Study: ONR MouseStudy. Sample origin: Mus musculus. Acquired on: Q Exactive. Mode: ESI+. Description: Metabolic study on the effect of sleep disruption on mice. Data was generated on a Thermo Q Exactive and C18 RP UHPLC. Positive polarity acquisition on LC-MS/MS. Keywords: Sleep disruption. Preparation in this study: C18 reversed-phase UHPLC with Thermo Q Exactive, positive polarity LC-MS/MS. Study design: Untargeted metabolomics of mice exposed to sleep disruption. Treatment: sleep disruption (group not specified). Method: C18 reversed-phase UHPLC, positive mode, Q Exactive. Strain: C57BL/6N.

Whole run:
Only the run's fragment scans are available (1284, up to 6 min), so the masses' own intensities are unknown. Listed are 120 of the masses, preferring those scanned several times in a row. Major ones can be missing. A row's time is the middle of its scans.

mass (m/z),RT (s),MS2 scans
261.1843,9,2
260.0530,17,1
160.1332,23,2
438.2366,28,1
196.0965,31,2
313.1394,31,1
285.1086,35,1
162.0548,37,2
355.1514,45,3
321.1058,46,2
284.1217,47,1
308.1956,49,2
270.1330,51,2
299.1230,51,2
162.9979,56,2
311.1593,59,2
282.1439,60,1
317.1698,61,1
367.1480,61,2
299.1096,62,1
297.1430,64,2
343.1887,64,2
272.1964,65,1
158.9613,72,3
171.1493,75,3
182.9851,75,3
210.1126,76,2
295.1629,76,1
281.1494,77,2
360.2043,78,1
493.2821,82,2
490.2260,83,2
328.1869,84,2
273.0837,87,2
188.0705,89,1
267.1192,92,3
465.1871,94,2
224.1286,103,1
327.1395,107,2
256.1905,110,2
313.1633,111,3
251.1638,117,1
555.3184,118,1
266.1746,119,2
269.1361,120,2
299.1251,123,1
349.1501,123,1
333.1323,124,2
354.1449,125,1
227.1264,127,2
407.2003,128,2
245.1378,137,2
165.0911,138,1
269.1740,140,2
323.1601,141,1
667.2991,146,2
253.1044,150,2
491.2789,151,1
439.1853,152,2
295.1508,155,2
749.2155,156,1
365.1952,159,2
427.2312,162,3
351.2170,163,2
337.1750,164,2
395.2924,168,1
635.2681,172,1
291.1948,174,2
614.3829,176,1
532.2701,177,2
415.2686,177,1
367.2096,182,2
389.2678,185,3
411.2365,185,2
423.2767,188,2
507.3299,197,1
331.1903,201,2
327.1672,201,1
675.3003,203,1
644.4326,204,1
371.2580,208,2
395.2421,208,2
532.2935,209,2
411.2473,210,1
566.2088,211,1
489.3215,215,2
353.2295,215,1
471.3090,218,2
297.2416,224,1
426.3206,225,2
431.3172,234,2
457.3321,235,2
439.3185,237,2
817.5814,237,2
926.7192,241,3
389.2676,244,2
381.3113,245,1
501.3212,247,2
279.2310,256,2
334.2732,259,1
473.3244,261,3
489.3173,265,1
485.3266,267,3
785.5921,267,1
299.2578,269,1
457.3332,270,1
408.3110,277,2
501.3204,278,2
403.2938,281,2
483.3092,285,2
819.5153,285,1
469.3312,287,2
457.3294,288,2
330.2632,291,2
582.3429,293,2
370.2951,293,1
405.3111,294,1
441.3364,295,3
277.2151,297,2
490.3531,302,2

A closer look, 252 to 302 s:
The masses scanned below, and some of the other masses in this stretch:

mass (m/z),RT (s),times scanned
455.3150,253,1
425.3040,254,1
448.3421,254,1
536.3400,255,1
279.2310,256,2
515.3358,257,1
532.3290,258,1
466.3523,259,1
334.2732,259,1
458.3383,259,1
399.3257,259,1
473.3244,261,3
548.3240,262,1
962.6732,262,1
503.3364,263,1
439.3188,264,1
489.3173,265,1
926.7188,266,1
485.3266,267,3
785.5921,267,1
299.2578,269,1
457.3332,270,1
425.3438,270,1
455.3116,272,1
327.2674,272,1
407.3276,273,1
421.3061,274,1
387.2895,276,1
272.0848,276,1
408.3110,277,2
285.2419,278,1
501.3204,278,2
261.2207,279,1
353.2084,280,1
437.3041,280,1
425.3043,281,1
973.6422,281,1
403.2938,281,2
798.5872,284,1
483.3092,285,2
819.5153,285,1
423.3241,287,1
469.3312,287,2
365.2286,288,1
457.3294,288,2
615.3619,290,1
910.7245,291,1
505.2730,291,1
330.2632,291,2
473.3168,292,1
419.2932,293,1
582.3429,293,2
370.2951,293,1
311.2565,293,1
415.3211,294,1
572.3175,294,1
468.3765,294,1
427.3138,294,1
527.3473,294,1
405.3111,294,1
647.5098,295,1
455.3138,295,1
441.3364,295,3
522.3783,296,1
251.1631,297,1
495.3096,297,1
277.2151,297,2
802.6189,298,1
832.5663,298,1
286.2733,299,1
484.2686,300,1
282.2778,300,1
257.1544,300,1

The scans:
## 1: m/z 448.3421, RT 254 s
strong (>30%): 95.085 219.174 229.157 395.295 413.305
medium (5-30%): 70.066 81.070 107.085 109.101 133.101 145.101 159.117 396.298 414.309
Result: Ion formula C27H46NO4+; adduct and structure open. Class: Steroids and steroid derivatives.
Peak assignments: 81.070: C6H9+ | 95.085: C7H11+ | 107.085: C8H11+ | 109.101: C8H13+ | 133.101: C10H13+ | 145.101: C11H13+ | 159.117: C12H15+ | 219.174: C15H23O+ | 395.295: C27H39O2+ (loss of 2 H2O + NH3) | 413.305: C27H41O3+ (loss of H2O + NH3)

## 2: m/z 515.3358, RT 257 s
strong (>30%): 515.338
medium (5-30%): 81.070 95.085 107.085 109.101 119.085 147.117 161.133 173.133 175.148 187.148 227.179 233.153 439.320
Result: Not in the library, but it fragments like ilexgeninA (CC1CCC2(C(=O)O)CCC3(C)C(=CCC4C5(C)CCC(O)C(C)(C(=O)O)C5CCC43C)C2C1(C)O) offset by +12.0000 = +C. Formula C31H46O6, [M+H]+. The formula is firmer than the structure.
Peak assignments: 81.070: C6H9+ | 95.085: C7H11+ | 107.085: C8H11+ | 109.101: C8H13+ | 119.085: C9H11+ | 147.117: C11H15+ | 161.133: C12H17+ | 173.133: C13H17+ | 175.148: C13H19+ | 187.148: C14H19+ | 233.153: C15H21O2+ | 439.320: C29H43O3+ (loss of C2H4O3) | 515.338: C31H47O6+ (precursor)

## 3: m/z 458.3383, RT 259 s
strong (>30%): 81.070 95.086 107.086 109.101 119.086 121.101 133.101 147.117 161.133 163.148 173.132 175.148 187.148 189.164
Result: Small ions: 173.132 C13H17+, 163.148 C12H19+, 161.133 C12H17+, 147.117 C11H15+, 133.101 C10H13+, 119.086 C9H11+, 109.101 C8H13+, 107.086 C8H11+, 95.086 C7H11+, 81.070 C6H9+. Ranked ion formulas (unconfirmed): C25H49NO4P+, score 0.36; C27H44N3O3+, score 0.10.

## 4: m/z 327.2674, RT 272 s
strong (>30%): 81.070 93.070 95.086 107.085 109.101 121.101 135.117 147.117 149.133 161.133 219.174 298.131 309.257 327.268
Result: Tentative composition C23H35O+. A better scan would help confirm this.
Peak assignments: 81.070: C6H9+ | 93.070: C7H9+ | 95.086: C7H11+ | 107.085: C8H11+ | 109.101: C8H13+ | 135.117: C10H15+ (loss of C13H20O) | 147.117: C11H15+ (loss of C12H20O) | 149.133: C11H17+ (loss of C12H18O) | 161.133: C12H17+ (loss of C11H18O) | 219.174: C15H23O+ (loss of C8H12) | 309.257: C23H33+ (loss of H2O) | 327.268: C23H35O+ (precursor)

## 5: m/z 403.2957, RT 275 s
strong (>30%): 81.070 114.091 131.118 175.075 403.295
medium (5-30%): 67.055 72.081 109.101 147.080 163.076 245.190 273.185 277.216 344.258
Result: Tentative composition C24H39N2O3+.
Peak assignments: 67.055: C5H7+ | 72.081: C4H10N+ | 81.070: C6H9+ | 109.101: C8H13+ | 114.091: C6H12NO+ | 131.118: C6H15N2O+ | 147.080: C10H11O+ | 163.076: C10H11O2+ | 175.075: C11H11O2+ | 245.190: C17H25O+ (loss of C7H14N2O2) | 273.185: C18H25O2+ (loss of C6H14N2O) | 277.216: C18H29O2+ (loss of C6H10N2O) | 344.258: C22H34NO2+ (loss of C2H5NO) | 403.295: C24H39N2O3+ (precursor)

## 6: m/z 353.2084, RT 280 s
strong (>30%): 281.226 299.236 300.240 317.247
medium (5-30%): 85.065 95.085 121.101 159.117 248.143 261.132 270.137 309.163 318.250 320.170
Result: Tentative composition C18H34KO4+. Another ion of the same compound would help confirm this. Some main peaks are unassigned, so the spectrum may be mixed.

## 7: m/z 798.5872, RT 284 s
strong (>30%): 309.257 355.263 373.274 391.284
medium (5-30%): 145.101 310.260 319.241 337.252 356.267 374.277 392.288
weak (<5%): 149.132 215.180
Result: [2M+NH4]+ of C24H38O4; probably 12-Ketolithocholic acid, CC(CCC(=O)O)C1CCC2C3CCC4CC(O)CCC4(C)C3CC(=O)C12C or a near isomer. Another ion of the same compound would help confirm this.
Peak assignments: 145.101: C11H13+ | 149.132: C11H17+ | 215.180: C16H23+ | 309.257: C23H33+ | 319.241: C24H31+ | 337.252: C24H33O+ | 355.263: C24H35O2+ | 373.274: C24H37O3+ | 391.284: C24H39O4+

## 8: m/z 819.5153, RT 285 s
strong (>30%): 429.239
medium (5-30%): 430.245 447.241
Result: Comes out with scan 7, and the two masses fit one molecule, C24H38O4, as [2M+NH4]+ there and [2M+K]+ here. That would make the ion C48H76KO8+.
Peak assignments: 429.239: C24H38KO4+

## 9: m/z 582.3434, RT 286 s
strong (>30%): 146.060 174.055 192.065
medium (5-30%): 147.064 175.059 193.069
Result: Tentative composition C34H48NO7+.
Peak assignments: 146.060: C9H8NO+ | 174.055: C10H8NO2+ | 192.065: C10H10NO3+

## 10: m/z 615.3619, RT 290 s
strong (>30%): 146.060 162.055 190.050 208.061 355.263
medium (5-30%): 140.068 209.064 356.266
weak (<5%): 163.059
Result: Tentative composition C34H51N2O8+. Class: Steroids and steroid derivatives.
Peak assignments: 146.060: C9H8NO+ | 162.055: C9H8NO2+ | 190.050: C10H8NO3+ | 208.061: C10H10NO4+ | 355.263: C24H35O2+

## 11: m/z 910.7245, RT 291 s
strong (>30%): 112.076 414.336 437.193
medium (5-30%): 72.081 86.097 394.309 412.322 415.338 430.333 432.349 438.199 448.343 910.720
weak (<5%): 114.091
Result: Small ions: 86.097 C5H12N+, 72.081 C4H10N+.

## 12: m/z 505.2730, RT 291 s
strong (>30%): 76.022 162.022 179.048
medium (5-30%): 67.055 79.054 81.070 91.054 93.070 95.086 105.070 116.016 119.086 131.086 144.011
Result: Tentative composition C27H41N2O5S+.
Peak assignments: 67.055: C5H7+ | 76.022: C2H6NS+ | 79.054: C6H7+ | 81.070: C6H9+ | 91.054: C7H7+ | 93.070: C7H9+ | 95.086: C7H11+ | 105.070: C8H9+ | 116.016: C4H6NOS+ | 119.086: C9H11+ | 131.086: C10H11+ | 144.011: C5H6NO2S+ | 162.022: C5H8NO3S+

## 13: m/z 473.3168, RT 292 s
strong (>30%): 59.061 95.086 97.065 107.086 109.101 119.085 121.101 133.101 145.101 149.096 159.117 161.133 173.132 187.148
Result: Small ions: 173.132 C13H17+, 161.133 C12H17+, 159.117 C12H15+, 145.101 C11H13+, 133.101 C10H13+, 119.085 C9H11+, 109.101 C8H13+, 107.086 C8H11+, 95.086 C7H11+, 59.061 C2H7N2+. Ranked ion formulas (unconfirmed): C31H41N2O2+, score 0.45.

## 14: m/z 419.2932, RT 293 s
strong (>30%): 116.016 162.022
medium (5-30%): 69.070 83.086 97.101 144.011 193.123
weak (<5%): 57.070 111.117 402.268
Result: Tentative composition C27H40NaO2+. Another ion of the same compound would help confirm this. Some main peaks are unassigned, so the spectrum may be mixed.

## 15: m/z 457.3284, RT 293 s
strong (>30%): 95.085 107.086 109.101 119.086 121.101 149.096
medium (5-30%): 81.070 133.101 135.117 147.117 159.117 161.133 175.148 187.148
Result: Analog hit: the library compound | CC1(C(=O)O)CCC2(C)CCC3(C)C(=C2C1)CC(=O)C1C2(C)CCC(=O)C(C)(C)C2CCC13C | [M+H]+ | delta -12.0000 | -C. So [M+H]+ of C29H44O4. The link is tentative.
Peak assignments: 81.070: C6H9+ | 95.085: C7H11+ | 107.086: C8H11+ | 109.101: C8H13+ | 119.086: C9H11+ | 133.101: C10H13+ | 135.117: C10H15+ | 147.117: C11H15+ | 149.096: C10H13O+ | 159.117: C12H15+ | 161.133: C12H17+ | 175.148: C13H19+ | 187.148: C14H19+

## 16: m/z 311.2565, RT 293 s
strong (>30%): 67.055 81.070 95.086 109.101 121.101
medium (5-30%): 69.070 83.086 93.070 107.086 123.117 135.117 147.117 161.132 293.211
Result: Tentative composition C19H35O3+. A better scan would help confirm this.
Peak assignments: 67.055: C5H7+ | 69.070: C5H9+ | 81.070: C6H9+ | 83.086: C6H11+ | 93.070: C7H9+ | 95.086: C7H11+ | 107.086: C8H11+ | 109.101: C8H13+ | 123.117: C9H15+ (loss of C10H20O3) | 135.117: C10H15+ (loss of C9H20O3) | 147.117: C11H15+ | 161.132: C12H17+

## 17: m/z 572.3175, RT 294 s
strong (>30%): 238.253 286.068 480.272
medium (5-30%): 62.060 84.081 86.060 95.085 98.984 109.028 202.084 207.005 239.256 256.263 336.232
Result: Small ions: 95.085 C7H11+, 86.060 C4H8NO+, 84.081 C5H10N+, 62.060 C2H8NO+. Ranked ion formulas (unconfirmed): C25H51NO11P+, score 0.12.

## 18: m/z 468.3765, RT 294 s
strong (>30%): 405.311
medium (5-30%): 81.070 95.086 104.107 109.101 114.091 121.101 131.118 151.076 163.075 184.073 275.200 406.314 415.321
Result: Small ions: 109.101 C8H13+, 104.107 C5H14NO+, 95.086 C7H11+, 81.070 C6H9+.

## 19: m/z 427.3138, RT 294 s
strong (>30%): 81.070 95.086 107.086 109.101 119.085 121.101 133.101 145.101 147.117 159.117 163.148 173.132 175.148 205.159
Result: Small ions: 173.132 C13H17+, 163.148 C12H19+, 159.117 C12H15+, 147.117 C11H15+, 145.101 C11H13+, 133.101 C10H13+, 119.085 C9H11+, 109.101 C8H13+, 107.086 C8H11+, 95.086 C7H11+, 81.070 C6H9+. Ranked ion formulas (unconfirmed): C23H43N2O5+, score 0.11.

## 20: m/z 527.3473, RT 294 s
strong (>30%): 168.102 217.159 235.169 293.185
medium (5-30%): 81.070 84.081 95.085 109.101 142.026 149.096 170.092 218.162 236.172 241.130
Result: Small ions: 109.101 C8H13+, 95.085 C7H11+, 84.081 C5H10N+, 81.070 C6H9+. Ranked ion formulas (unconfirmed): C31H47N2O5+, score 0.27.

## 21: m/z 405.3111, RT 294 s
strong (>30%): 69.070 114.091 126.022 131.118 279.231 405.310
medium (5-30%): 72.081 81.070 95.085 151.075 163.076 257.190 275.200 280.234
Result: Small ions: 95.085 C7H11+, 81.070 C6H9+, 72.081 C4H10N+, 69.070 C5H9+.

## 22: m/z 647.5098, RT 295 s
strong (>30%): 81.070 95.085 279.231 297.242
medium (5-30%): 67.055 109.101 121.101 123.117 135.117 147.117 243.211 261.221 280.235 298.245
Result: Tentative composition C36H71O9+. Another ion of the same compound would help confirm this.
Peak assignments: 67.055: C5H7+ | 81.070: C6H9+ | 95.085: C7H11+ | 109.101: C8H13+ | 123.117: C9H15+ | 135.117: C10H15+ | 147.117: C11H15+ | 243.211: C18H27+ | 261.221: C18H29O+ | 279.231: C18H31O2+ | 297.242: C18H33O3+

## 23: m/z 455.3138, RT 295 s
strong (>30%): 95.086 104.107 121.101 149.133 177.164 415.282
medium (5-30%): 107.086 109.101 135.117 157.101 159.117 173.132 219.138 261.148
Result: Tentative composition C29H43O4+.
Peak assignments: 95.086: C7H11+ | 107.086: C8H11+ | 109.101: C8H13+ | 135.117: C10H15+ | 149.133: C11H17+ | 157.101: C12H13+ | 159.117: C12H15+ | 173.132: C13H17+ | 177.164: C13H21+ | 219.138: C14H19O2+ | 261.148: C16H21O3+ (loss of C13H22O) | 415.282: C26H39O4+ (loss of C3H4)

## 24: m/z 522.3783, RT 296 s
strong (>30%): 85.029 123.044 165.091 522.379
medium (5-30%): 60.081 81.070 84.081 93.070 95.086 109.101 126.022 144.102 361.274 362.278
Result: Likely formula C30H51NO6 ([M+H]+, ion C30H52NO6+).
Peak assignments: 60.081: C3H10N+ | 81.070: C6H9+ | 84.081: C5H10N+ | 85.029: C4H5O2+ | 93.070: C7H9+ | 95.086: C7H11+ | 109.101: C8H13+ | 123.044: C7H7O2+ | 144.102: C7H14NO2+ | 165.091: C10H13O2+ | 361.274: C23H37O3+ (loss of C7H15NO3) | 522.379: C30H52NO6+ (precursor)
Ranked candidates for C30H51NO6 [M+H]+: C[N+](C)(C)CC(CC(=O)[O-])OC(=O)CCCCCCCCCCCCCCCCc1cc(O)cc(O)c1 (in silico), p=13% | CC(CCCCCCCCCCCCCCc1cc(O)cc(O)c1)C(=O)OC(CC(=O)[O-])C[N+](C)(C)C (in silico), p=4% | none of these, p=83%

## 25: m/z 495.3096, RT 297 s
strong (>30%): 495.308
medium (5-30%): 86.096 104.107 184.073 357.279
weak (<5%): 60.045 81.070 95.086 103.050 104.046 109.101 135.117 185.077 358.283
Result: Small ions: 135.117 C10H15+, 109.101 C8H13+, 104.107 C5H14NO+, 95.086 C7H11+, 86.096 C5H12N+, 81.070 C6H9+, 60.045 C2H6NO+.

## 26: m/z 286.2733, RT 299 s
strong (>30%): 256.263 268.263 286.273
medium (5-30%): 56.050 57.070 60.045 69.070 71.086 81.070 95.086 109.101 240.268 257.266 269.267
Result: Likely formula C17H35NO2 ([M+H]+, ion C17H36NO2+).
Peak assignments: 56.050: C3H6N+ | 57.070: C4H9+ | 60.045: C2H6NO+ | 69.070: C5H9+ | 71.086: C5H11+ | 81.070: C6H9+ | 95.086: C7H11+ | 109.101: C8H13+ | 240.268: C16H34N+ (loss of CH2O2) | 256.263: C16H34NO+ (loss of CH2O) | 268.263: C17H34NO+ (loss of H2O) | 286.273: C17H36NO2+ (precursor)
Ranked candidates for C17H35NO2 [M+H]+: 3-dehydro-15-methylhexadecasphinganine, CC(C)CCCCCCCCCCCC(=O)C(N)CO, p=15% | 2-amino-1-hydroxyheptadecan-3-one, CCCCCCCCCCCCCCC(=O)C(N)CO, p=7% | none of these, p=78%

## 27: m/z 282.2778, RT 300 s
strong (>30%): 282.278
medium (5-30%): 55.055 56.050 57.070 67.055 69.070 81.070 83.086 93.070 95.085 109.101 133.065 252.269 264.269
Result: Ion formula C18H36NO+; adduct and structure open.
Peak assignments: 55.055: C4H7+ | 56.050: C3H6N+ | 57.070: C4H9+ | 67.055: C5H7+ | 69.070: C5H9+ | 81.070: C6H9+ | 83.086: C6H11+ (loss of C12H25NO) | 93.070: C7H9+ | 95.085: C7H11+ (loss of C11H25NO) | 109.101: C8H13+ (loss of C10H23NO) | 252.269: C17H34N+ (loss of CH2O) | 264.269: C18H34N+ (loss of H2O) | 282.278: C18H36NO+ (precursor)

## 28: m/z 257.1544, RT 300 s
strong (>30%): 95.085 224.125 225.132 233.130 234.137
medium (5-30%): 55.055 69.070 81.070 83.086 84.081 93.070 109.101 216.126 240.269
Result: Small ions: 109.101 C8H13+, 95.085 C7H11+, 93.070 C7H9+, 84.081 C5H10N+, 83.086 C6H11+, 81.070 C6H9+, 69.070 C5H9+, 55.055 C4H7+.

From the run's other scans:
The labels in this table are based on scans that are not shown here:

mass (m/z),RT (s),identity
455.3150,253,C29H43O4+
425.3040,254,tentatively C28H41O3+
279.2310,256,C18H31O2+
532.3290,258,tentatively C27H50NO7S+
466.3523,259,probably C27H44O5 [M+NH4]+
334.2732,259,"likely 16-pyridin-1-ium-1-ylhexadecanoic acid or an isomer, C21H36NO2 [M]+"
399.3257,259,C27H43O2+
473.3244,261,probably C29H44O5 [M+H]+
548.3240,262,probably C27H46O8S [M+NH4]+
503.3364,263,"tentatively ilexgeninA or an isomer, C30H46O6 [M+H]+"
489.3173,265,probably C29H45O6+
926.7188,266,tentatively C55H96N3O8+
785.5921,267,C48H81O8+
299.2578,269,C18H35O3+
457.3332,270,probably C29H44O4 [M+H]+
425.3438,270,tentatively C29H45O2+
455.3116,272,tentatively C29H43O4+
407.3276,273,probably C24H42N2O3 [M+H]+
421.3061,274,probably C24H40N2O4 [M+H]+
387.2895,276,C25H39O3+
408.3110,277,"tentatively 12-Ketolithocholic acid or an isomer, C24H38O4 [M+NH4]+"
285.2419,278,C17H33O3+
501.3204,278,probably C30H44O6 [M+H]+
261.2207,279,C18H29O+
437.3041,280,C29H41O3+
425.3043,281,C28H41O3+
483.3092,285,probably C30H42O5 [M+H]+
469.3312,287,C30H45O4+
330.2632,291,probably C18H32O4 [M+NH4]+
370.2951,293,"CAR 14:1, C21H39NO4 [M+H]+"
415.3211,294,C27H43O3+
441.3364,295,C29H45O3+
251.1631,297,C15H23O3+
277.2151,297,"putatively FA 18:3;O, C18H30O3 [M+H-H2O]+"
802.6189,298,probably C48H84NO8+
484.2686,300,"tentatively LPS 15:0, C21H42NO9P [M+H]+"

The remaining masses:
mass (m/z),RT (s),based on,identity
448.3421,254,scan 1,C27H46NO4+
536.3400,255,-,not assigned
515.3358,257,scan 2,probably C31H46O6 [M+H]+
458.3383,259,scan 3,not assigned
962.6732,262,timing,probably [2M+NH4]+ of the molecule that gives 473.3244 (C29H44O5)
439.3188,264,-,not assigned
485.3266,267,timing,probably [M+H-H2O]+ of the molecule that gives 503.3364 (tentatively ilexgeninA or an isomer)
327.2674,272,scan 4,tentatively C23H35O+
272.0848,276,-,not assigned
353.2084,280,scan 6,tentatively C18H34KO4+ (the spectrum may be mixed)
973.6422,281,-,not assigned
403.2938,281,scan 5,tentatively C24H39N2O3+
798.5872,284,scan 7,"likely 12-Ketolithocholic acid or an isomer, C24H38O4 [2M+NH4]+"
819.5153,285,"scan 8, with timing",probably [2M+K]+ of the molecule that gives 798.5872 (likely 12-Ketolithocholic acid or an isomer)
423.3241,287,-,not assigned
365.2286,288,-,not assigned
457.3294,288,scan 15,probably C29H44O4 [M+H]+
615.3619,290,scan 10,tentatively C34H51N2O8+
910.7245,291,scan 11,not assigned
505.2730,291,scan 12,tentatively C27H41N2O5S+
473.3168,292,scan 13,not assigned
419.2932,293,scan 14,tentatively C27H40NaO2+ (the spectrum may be mixed)
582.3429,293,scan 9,tentatively C34H48NO7+
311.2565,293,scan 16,tentatively C19H35O3+
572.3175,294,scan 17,not assigned
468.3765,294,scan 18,not assigned
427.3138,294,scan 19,not assigned
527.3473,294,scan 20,not assigned
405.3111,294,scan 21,not assigned
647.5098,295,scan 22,tentatively C36H71O9+
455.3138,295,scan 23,tentatively C29H43O4+
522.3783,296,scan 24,probably C30H51NO6 [M+H]+
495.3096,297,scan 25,not assigned
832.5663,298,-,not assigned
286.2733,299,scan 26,probably C17H35NO2 [M+H]+
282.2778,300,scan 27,C18H36NO+
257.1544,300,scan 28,not assigned

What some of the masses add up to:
- At 261 s, 2 masses probably come from one molecule, C29H44O5: 473.3244 [M+H]+ and 962.6732 [2M+NH4]+.
- At 263 s, 2 masses probably come from one molecule, tentatively ilexgeninA or an isomer (C30H46O6): 503.3364 [M+H]+ and 485.3266 [M+H-H2O]+.
- At 284 s, 2 masses probably come from one molecule, likely 12-Ketolithocholic acid or an isomer (C24H38O4): 798.5872 [2M+NH4]+ and 819.5153 [2M+K]+.